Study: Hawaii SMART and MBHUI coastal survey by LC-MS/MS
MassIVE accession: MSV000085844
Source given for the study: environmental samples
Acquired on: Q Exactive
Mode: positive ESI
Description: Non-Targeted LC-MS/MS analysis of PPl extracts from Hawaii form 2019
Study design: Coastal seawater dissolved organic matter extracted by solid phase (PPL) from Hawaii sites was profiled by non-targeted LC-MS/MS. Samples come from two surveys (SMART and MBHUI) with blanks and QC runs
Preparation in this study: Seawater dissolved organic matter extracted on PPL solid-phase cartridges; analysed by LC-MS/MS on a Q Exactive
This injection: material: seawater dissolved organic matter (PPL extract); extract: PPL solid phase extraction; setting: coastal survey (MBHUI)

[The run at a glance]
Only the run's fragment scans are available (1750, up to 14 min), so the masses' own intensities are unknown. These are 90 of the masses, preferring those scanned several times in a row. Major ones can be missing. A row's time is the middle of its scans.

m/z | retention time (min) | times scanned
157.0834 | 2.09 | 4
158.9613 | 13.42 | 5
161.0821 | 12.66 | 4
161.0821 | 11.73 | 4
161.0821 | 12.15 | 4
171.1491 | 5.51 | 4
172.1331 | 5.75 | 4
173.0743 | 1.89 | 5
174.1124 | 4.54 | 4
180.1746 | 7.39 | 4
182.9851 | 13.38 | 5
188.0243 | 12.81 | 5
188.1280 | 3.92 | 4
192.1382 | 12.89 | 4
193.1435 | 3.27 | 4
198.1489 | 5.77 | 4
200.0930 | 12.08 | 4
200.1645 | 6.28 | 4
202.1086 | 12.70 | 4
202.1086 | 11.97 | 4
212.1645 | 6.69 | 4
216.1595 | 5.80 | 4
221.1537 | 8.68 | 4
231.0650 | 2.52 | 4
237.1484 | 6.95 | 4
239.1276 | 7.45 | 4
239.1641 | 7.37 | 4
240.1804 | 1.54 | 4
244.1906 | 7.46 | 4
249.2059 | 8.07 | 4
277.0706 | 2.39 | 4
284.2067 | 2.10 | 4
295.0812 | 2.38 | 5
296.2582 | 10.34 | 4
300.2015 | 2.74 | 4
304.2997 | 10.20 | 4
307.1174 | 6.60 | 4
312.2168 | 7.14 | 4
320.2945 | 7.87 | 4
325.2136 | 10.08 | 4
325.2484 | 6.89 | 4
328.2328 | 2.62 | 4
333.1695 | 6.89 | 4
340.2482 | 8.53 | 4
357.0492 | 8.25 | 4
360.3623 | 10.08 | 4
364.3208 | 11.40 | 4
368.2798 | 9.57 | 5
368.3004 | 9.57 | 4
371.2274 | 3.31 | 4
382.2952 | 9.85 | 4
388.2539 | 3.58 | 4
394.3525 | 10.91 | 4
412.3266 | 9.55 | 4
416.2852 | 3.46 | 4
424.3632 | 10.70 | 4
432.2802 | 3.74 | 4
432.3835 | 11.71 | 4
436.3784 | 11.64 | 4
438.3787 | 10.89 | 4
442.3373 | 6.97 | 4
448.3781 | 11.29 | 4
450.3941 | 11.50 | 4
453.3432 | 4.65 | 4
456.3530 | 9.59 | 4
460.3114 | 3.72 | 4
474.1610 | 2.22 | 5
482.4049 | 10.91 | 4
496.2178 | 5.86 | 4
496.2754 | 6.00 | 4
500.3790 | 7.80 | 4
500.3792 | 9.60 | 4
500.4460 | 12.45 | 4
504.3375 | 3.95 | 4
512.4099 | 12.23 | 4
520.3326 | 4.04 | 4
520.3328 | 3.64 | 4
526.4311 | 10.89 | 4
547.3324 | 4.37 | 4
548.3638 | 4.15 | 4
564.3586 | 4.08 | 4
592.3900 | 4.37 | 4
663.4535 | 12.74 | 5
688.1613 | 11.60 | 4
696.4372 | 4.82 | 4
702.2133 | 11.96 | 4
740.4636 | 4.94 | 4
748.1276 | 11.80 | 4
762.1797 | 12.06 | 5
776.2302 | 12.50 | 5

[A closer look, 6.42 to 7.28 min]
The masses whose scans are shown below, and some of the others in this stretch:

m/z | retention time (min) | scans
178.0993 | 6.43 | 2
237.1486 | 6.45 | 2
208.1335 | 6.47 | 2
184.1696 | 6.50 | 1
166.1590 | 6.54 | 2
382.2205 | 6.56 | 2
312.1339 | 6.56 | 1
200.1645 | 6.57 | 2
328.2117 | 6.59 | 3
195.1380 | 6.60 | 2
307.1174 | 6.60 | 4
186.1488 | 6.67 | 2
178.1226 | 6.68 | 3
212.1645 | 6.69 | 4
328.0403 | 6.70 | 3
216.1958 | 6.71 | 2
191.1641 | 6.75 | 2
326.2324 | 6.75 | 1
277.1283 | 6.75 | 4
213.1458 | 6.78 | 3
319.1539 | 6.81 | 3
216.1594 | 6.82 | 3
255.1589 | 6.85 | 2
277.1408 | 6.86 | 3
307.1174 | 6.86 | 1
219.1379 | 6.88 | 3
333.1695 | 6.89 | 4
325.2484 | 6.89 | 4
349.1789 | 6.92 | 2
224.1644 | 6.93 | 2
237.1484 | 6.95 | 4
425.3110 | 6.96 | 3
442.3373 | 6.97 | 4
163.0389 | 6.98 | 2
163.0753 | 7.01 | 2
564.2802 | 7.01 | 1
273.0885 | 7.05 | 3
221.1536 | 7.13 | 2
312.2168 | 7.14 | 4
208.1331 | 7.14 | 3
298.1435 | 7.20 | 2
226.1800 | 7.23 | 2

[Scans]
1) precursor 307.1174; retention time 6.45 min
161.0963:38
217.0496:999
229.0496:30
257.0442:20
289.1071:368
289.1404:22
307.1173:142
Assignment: C16H19O6+; most likely C16H18O6 as [M+H]+. No structure assigned. (p = 0.94).
Fragment ions: 307.1173 C16H19O6+ (precursor) | 289.1071 C16H17O5+ (H2O lost) | 217.0496 C12H9O4+ (C4H10O2 lost)

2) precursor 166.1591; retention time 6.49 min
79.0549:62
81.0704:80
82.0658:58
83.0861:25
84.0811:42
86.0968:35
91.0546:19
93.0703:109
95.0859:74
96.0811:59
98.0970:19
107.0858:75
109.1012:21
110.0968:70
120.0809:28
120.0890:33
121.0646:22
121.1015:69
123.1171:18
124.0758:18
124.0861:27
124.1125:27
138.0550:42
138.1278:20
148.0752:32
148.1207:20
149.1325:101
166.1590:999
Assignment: Ion formula C11H20N+; adduct and structure open. May be an in-source fragment. (p = 0.98).
Fragment ions: 166.1590 C11H20N+ (precursor) | 149.1325 C11H17+ (NH3 lost) | 138.1278 C9H16N+ (C2H4 lost) | 124.1125 C8H14N+ (C3H6 lost) | 123.1171 C9H15+ (C2H5N lost) | 121.1015 C9H13+ (C2H7N lost) | 110.0968 C7H12N+ (C4H8 lost) | 109.1012 C8H13+ (C3H7N lost) | 107.0858 C8H11+ (C3H9N lost) | 98.0970 C6H12N+ (C5H8 lost) | 96.0811 C6H10N+ (C5H10 lost) | 95.0859 C7H11+ (C4H9N lost) | 93.0703 C7H9+ (C4H11N lost) | 91.0546 C7H7+ | 86.0968 C5H12N+ (C6H8 lost) | 84.0811 C5H10N+ (C6H10 lost) | 83.0861 C6H11+ (C5H9N lost) | 82.0658 C5H8N+ (C6H12 lost) | 81.0704 C6H9+ (C5H11N lost) | 79.0549 C6H7+ (C5H13N lost)

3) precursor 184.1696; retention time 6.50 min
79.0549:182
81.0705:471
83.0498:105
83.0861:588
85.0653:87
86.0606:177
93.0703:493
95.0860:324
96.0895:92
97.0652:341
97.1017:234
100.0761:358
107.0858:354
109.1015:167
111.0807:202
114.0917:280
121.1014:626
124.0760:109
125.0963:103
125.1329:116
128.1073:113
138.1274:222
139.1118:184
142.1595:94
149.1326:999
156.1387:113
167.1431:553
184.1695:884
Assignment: Ion formula C11H22NO+; adduct and structure open. (p = 1.00).
Ranked candidates for C11H23NO2 [M+H-H2O]+: 3-hydroxyundecanamide, CCCCCCCCC(O)CC(N)=O (5%) | not listed (95%)
Fragment ions: 184.1695 C11H22NO+ (precursor) | 167.1431 C11H19O+ (NH3 lost) | 156.1387 C9H18NO+ (C2H4 lost) | 149.1326 C11H17+ (H2O + NH3 lost) | 142.1595 C9H20N+ (C2H2O lost) | 139.1118 C9H15O+ (C2H7N lost) | 138.1274 C9H16N+ (C2H6O lost) | 128.1073 C7H14NO+ (C4H8 lost) | 125.1329 C9H17+ (C2H5NO lost) | 125.0963 C8H13O+ (C3H9N lost) | 121.1014 C9H13+ | 114.0917 C6H12NO+ (C5H10 lost) | 111.0807 C7H11O+ (C4H11N lost) | 109.1015 C8H13+ (C3H9NO lost) | 107.0858 C8H11+ | 100.0761 C5H10NO+ (C6H12 lost) | 97.1017 C7H13+ (C4H9NO lost) | 97.0652 C6H9O+ (C5H13N lost) | 95.0860 C7H11+ (C4H11NO lost) | 93.0703 C7H9+ | 86.0606 C4H8NO+ (C7H14 lost) | 85.0653 C5H9O+ (C6H13N lost) | 83.0861 C6H11+ | 83.0498 C5H7O+ | 81.0705 C6H9+ | 79.0549 C6H7+

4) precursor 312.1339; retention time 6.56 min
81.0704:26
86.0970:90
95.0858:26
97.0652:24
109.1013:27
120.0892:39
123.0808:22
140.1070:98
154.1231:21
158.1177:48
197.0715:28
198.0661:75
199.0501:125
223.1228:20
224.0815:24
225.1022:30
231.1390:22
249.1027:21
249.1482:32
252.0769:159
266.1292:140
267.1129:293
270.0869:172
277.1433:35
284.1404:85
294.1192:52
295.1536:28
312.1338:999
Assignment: [M+H]+ of C17H17N3O3: Imazaquin, CC(C)C1(C)NC(c2nc3ccccc3cc2C(=O)O)=NC1=O. (p = 0.94).
Ranked candidates for C17H17N3O3 [M+H]+: Imazaquin, CC(C)C1(C)NC(c2nc3ccccc3cc2C(=O)O)=NC1=O (94%) | not listed (6%)
Fragment ions: 312.1338 C17H18N3O3+ (precursor) | 284.1404 C16H18N3O2+ (CO lost) | 267.1129 C16H15N2O2+ (CH3NO lost) | 266.1292 C16H16N3O+ (CH2O2 lost) | 252.0769 C14H10N3O2+ (C3H8O lost) | 249.1027 C16H13N2O+ (CH5NO2 lost) | 225.1022 C14H13N2O+ (C3H5NO2 lost) | 223.1228 C15H15N2+ (C2H3NO3 lost) | 199.0501 C11H7N2O2+ | 198.0661 C11H8N3O+ | 197.0715 C12H9N2O+ | 123.0808 C8H11O+ | 109.1013 C8H13+ | 97.0652 C6H9O+ | 95.0858 C7H11+ | 86.0970 C5H12N+ | 81.0704 C6H9+

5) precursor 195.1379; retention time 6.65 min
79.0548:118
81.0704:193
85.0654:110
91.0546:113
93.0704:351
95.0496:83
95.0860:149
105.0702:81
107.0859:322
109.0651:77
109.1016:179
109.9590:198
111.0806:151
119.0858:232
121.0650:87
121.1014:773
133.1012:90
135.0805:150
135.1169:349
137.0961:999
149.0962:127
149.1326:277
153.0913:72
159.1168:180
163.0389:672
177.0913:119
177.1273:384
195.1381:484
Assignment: Ion formula C12H19O2+; adduct and structure open. (p = 1.00).
Fragment ions: 195.1381 C12H19O2+ (precursor) | 177.1273 C12H17O+ (H2O lost) | 159.1168 C12H15+ (2 H2O lost) | 153.0913 C9H13O2+ (C3H6 lost) | 149.1326 C11H17+ (CH2O2 lost) | 149.0962 C10H13O+ (C2H6O lost) | 137.0961 C9H13O+ (C3H6O lost) | 135.1169 C10H15+ (C2H4O2 lost) | 135.0805 C9H11O+ (C3H8O lost) | 133.1012 C10H13+ (C2H6O2 lost) | 121.1014 C9H13+ (C3H6O2 lost) | 121.0650 C8H9O+ (C4H10O lost) | 119.0858 C9H11+ (C3H8O2 lost) | 111.0806 C7H11O+ (C5H8O lost) | 109.1016 C8H13+ (C4H6O2 lost) | 109.0651 C7H9O+ (C5H10O lost) | 107.0859 C8H11+ (C4H8O2 lost) | 105.0702 C8H9+ (C4H10O2 lost) | 95.0860 C7H11+ | 95.0496 C6H7O+ | 93.0704 C7H9+ | 91.0546 C7H7+ | 85.0654 C5H9O+ | 81.0704 C6H9+ | 79.0548 C6H7+

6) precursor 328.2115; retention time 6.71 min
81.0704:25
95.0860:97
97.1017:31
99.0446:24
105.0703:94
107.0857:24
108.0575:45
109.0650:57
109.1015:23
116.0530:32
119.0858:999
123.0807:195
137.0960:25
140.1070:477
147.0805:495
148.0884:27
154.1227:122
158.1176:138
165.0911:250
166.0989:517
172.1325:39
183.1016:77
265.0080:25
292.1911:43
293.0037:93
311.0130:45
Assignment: Ion formula C17H30NO5+; adduct and structure open. (p = 0.91).
Fragment ions: 292.1911 C17H26NO3+ (2 H2O lost) | 183.1016 C10H15O3+ | 166.0989 C10H14O2+• | 165.0911 C10H13O2+ | 158.1176 C8H16NO2+ | 154.1227 C9H16NO+ | 147.0805 C10H11O+ | 140.1070 C8H14NO+ | 123.0807 C8H11O+ | 119.0858 C9H11+ | 109.0650 C7H9O+ | 105.0703 C8H9+ | 95.0860 C7H11+

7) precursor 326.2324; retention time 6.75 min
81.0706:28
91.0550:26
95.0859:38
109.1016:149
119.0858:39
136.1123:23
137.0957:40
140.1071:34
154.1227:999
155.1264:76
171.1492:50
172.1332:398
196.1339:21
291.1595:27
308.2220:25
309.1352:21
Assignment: C18H32NO4+; most likely C18H31NO4 as [M+H]+. No structure assigned. (p = 0.86).
Fragment ions: 172.1332 C9H18NO2+ | 154.1227 C9H16NO+ | 137.0957 C9H13O+ | 109.1016 C8H13+

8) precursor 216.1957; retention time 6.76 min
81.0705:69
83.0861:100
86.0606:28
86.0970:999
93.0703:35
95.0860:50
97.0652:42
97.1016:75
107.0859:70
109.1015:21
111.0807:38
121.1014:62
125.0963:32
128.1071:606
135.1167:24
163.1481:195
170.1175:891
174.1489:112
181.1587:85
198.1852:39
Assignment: Ion formula C12H26NO2+; adduct and structure open. (p = 1.00).
Fragment ions: 181.1587 C12H21O+ (H2O + NH3 lost) | 174.1489 C9H20NO2+ (C3H6 lost) | 163.1481 C12H19+ (2 H2O + NH3 lost) | 121.1014 C9H13+ | 107.0859 C8H11+ | 97.1016 C7H13+ | 97.0652 C6H9O+ | 95.0860 C7H11+ | 83.0861 C6H11+ | 81.0705 C6H9+

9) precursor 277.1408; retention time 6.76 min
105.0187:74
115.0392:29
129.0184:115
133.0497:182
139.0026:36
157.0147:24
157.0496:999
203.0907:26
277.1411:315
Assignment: C14H22NaO4+; most likely C14H22O4 as [M+Na]+. No structure assigned. Another ion of the same compound would help confirm this. (p = 0.91).
Fragment ions: 277.1411 C14H22NaO4+ (precursor) | 157.0496 C7H9O4+ | 133.0497 C5H9O4+ | 129.0184 C5H5O4+ | 105.0187 C3H5O4+

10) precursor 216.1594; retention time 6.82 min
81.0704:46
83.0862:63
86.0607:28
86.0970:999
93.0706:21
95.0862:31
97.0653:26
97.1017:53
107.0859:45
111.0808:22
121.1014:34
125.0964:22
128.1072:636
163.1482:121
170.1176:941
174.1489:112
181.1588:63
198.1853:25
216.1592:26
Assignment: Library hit: Ethyl 3-(N-butylacetamido)propionate; C11H21NO3; [M+H]+; CCCCN(CCC(=O)OCC)C(C)=O. (Organic acids and derivatives > Carboxylic acids and derivatives).
Fragment ions: 216.1592 C11H22NO3+ (precursor) | 174.1489 C9H20NO2+ (C2H2O lost) | 170.1176 C9H16NO2+ (C2H6O lost) | 128.1072 C7H14NO+ (C4H8O2 lost) | 86.0970 C5H12N+

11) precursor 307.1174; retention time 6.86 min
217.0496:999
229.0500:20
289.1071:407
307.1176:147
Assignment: C16H19O6+; most likely C16H18O6 as [M+H]+. No structure assigned. (p = 0.94).
Fragment ions: 307.1176 C16H19O6+ (precursor) | 289.1071 C16H17O5+ (H2O lost) | 217.0496 C12H9O4+ (C4H10O2 lost)

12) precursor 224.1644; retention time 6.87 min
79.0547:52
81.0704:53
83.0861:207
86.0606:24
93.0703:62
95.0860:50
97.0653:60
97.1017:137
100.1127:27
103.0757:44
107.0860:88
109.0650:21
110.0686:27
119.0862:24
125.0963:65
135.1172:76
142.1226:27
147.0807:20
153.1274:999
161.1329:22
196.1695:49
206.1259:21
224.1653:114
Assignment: Ion formula C13H22NO2+; adduct and structure open. (p = 0.98).
Fragment ions: 224.1653 C13H22NO2+ (precursor) | 196.1695 C12H22NO+ (CO lost) | 153.1274 C10H17O+ (C3H5NO lost) | 135.1172 C10H15+ (C3H7NO2 lost) | 125.0963 C8H13O+ (C5H9NO lost) | 107.0860 C8H11+ | 103.0757 C5H11O2+ | 97.1017 C7H13+ | 97.0653 C6H9O+ | 95.0860 C7H11+ | 93.0703 C7H9+ | 83.0861 C6H11+ | 81.0704 C6H9+ | 79.0547 C6H7+

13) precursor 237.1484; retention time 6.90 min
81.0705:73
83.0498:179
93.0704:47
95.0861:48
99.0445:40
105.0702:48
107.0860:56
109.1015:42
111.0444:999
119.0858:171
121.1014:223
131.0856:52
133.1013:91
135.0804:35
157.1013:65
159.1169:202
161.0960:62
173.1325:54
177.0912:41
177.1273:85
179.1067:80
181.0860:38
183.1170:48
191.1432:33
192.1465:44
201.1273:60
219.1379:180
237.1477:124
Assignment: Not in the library, but it fragments like 7-methylidene-10-oxo-4-propan-2-ylundec-5-enoic acid (C=C(C=CC(CCC(=O)O)C(C)C)CCC(C)=O) offset by -16.0313 = -CH4. Likely C14H20O3, observed as [M+H]+. The formula is firmer than the structure.
Fragment ions: 237.1477 C14H21O3+ (precursor) | 219.1379 C14H19O2+ (H2O lost) | 201.1273 C14H17O+ (2 H2O lost) | 183.1170 C14H15+ (3 H2O lost) | 179.1067 C11H15O2+ (C3H6O lost) | 177.1273 C12H17O+ (C2H4O2 lost) | 173.1325 C13H17+ (CH2O2 + H2O lost) | 161.0960 C11H13O+ (C3H8O2 lost) | 159.1169 C12H15+ (C2H6O3 lost) | 157.1013 C12H13+ | 133.1013 C10H13+ | 131.0856 C10H11+ | 121.1014 C9H13+ | 119.0858 C9H11+ | 111.0444 C6H7O2+ | 109.1015 C8H13+ | 107.0860 C8H11+ | 105.0702 C8H9+ | 99.0445 C5H7O2+ | 95.0861 C7H11+ | 93.0704 C7H9+ | 81.0705 C6H9+

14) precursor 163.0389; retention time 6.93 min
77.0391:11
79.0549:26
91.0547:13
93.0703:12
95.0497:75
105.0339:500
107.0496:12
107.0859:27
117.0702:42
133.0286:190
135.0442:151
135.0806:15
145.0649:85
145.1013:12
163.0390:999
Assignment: Ion formula C9H7O3+; adduct and structure open. (p = 0.99).
Fragment ions: 163.0390 C9H7O3+ (precursor) | 135.0442 C8H7O2+ (CO lost) | 133.0286 C8H5O2+ (CH2O lost) | 105.0339 C7H5O+ (C2H2O2 lost) | 79.0549 C6H7+ (C3O3 lost)

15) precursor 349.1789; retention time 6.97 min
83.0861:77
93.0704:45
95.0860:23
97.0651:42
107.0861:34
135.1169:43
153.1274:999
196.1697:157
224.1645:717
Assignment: Candidate ion formulas, none certain: C15H29N2O5S+ 0.52. If right, neutral C15H28N2O5S, [M+H]+. Under C15H29N2O5S+: assigned ions: 224.1645 C13H22NO2+, 196.1697 C12H22NO+, 153.1274 C10H17O+, 135.1169 C10H15+, 97.0651 C6H9O+, 93.0704 C7H9+, 83.0861 C6H11+.

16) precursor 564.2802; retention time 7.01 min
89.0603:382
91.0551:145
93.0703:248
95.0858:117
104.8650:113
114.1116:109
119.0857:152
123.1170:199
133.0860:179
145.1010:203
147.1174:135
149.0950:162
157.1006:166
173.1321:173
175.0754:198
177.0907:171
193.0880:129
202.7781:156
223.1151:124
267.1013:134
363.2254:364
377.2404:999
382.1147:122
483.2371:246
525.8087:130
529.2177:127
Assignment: Ion formula probably C29H42NO10+. (p = 0.57).
Fragment ions: 382.1147 C17H20NO9+ | 177.0907 C11H13O2+ | 175.0754 C11H11O2+ | 173.1321 C13H17+ | 147.1174 C11H15+ | 145.1010 C11H13+ | 133.0860 C6H13O3+ | 123.1170 C9H15+ | 119.0857 C9H11+ | 95.0858 C7H11+ | 93.0703 C7H9+ | 91.0551 C7H7+ | 89.0603 C4H9O2+

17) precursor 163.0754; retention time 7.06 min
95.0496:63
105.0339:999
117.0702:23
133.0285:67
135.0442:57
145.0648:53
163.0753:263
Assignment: Ion formula C10H11O2+; adduct and structure open. A better scan would help confirm this. (p = 0.98).
Fragment ions: 163.0753 C10H11O2+ (precursor) | 145.0648 C10H9O+ (H2O lost) | 135.0442 C8H7O2+ (C2H4 lost) | 133.0285 C8H5O2+ (C2H6 lost) | 105.0339 C7H5O+ (C3H6O lost) | 95.0496 C6H7O+ (C4H4O lost)

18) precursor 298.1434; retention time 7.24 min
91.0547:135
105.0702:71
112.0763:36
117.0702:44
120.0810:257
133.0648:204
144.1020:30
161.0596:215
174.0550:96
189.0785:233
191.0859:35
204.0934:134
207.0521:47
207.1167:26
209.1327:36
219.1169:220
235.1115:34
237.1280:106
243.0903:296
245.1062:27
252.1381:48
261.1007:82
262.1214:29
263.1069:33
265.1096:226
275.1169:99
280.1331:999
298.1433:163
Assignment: C18H20NO3+; most likely C18H19NO3 as [M+H]+. No structure assigned. (p = 0.84).
Fragment ions: 298.1433 C18H20NO3+ (precursor) | 280.1331 C18H18NO2+ (H2O lost) | 265.1096 C17H15NO2+• | 252.1381 C17H18NO+ (CH2O2 lost) | 243.0903 C14H13NO3+• | 237.1280 C17H17O+ (CH3NO2 lost) | 219.1169 C17H15+ (CH5NO3 lost) | 204.0934 C16H12+• | 189.0785 C11H11NO2+• | 174.0550 C10H8NO2+ | 161.0596 C10H9O2+ | 133.0648 C9H9O+ | 120.0810 C8H10N+ | 117.0702 C9H9+ | 105.0702 C8H9+ | 91.0547 C7H7+

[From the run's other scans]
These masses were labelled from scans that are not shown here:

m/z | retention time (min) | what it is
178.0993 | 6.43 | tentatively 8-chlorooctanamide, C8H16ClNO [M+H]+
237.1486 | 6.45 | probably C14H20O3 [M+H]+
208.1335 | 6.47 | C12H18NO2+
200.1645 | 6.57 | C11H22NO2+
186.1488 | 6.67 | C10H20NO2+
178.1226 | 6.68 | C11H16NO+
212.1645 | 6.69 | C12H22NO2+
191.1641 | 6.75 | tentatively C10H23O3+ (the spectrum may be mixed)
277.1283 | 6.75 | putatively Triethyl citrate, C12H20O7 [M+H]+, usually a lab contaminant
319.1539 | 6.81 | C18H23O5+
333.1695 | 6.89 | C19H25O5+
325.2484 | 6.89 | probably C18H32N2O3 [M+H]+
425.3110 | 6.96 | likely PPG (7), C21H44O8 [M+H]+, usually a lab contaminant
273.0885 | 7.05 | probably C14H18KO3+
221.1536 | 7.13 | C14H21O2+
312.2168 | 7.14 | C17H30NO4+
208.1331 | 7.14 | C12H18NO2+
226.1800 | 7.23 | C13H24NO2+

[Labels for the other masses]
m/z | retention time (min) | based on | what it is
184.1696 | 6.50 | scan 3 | C11H22NO+
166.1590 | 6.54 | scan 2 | C11H20N+
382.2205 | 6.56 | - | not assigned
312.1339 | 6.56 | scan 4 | Imazaquin, C17H17N3O3 [M+H]+
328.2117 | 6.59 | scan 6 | C17H30NO5+
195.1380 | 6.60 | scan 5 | C12H19O2+
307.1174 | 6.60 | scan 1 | probably C16H18O6 [M+H]+
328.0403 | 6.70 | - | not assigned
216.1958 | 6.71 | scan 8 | C12H26NO2+
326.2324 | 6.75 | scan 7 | probably C18H31NO4 [M+H]+
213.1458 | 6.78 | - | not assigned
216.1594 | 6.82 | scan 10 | putatively Ethyl 3-(N-butylacetamido)propionate, C11H21NO3 [M+H]+
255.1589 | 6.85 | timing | probably [M+H]+ of the molecule that gives 277.1408 (C14H22O4)
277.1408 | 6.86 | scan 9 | probably C14H22O4 [M+Na]+
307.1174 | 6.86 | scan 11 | probably C16H18O6 [M+H]+
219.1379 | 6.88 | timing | probably [M+H-H2O]+ of the molecule that gives 237.1484 (C14H20O3)
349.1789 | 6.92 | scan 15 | not assigned
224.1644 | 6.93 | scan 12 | C13H22NO2+
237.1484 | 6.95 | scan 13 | probably C14H20O3 [M+H]+
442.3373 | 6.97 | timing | probably [M+NH4]+ of the molecule that gives 425.3110 (likely PPG (7)), usually a lab contaminant
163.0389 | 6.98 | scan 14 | C9H7O3+
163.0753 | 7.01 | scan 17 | probably C10H11O2+
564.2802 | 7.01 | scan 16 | tentatively C29H42NO10+
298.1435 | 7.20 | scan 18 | probably C18H19NO3 [M+H]+

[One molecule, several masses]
- At 6.86 min, 2 masses probably come from one molecule, C14H22O4: 277.1408 [M+Na]+ and 255.1589 [M+H]+.
- At 6.95 min, 2 masses probably come from one molecule, C14H20O3: 237.1484 [M+H]+ and 219.1379 [M+H-H2O]+.
- At 6.96 min, 2 masses probably come from one molecule, likely PPG (7) (C21H44O8), usually a lab contaminant: 425.3110 [M+H]+ and 442.3373 [M+NH4]+.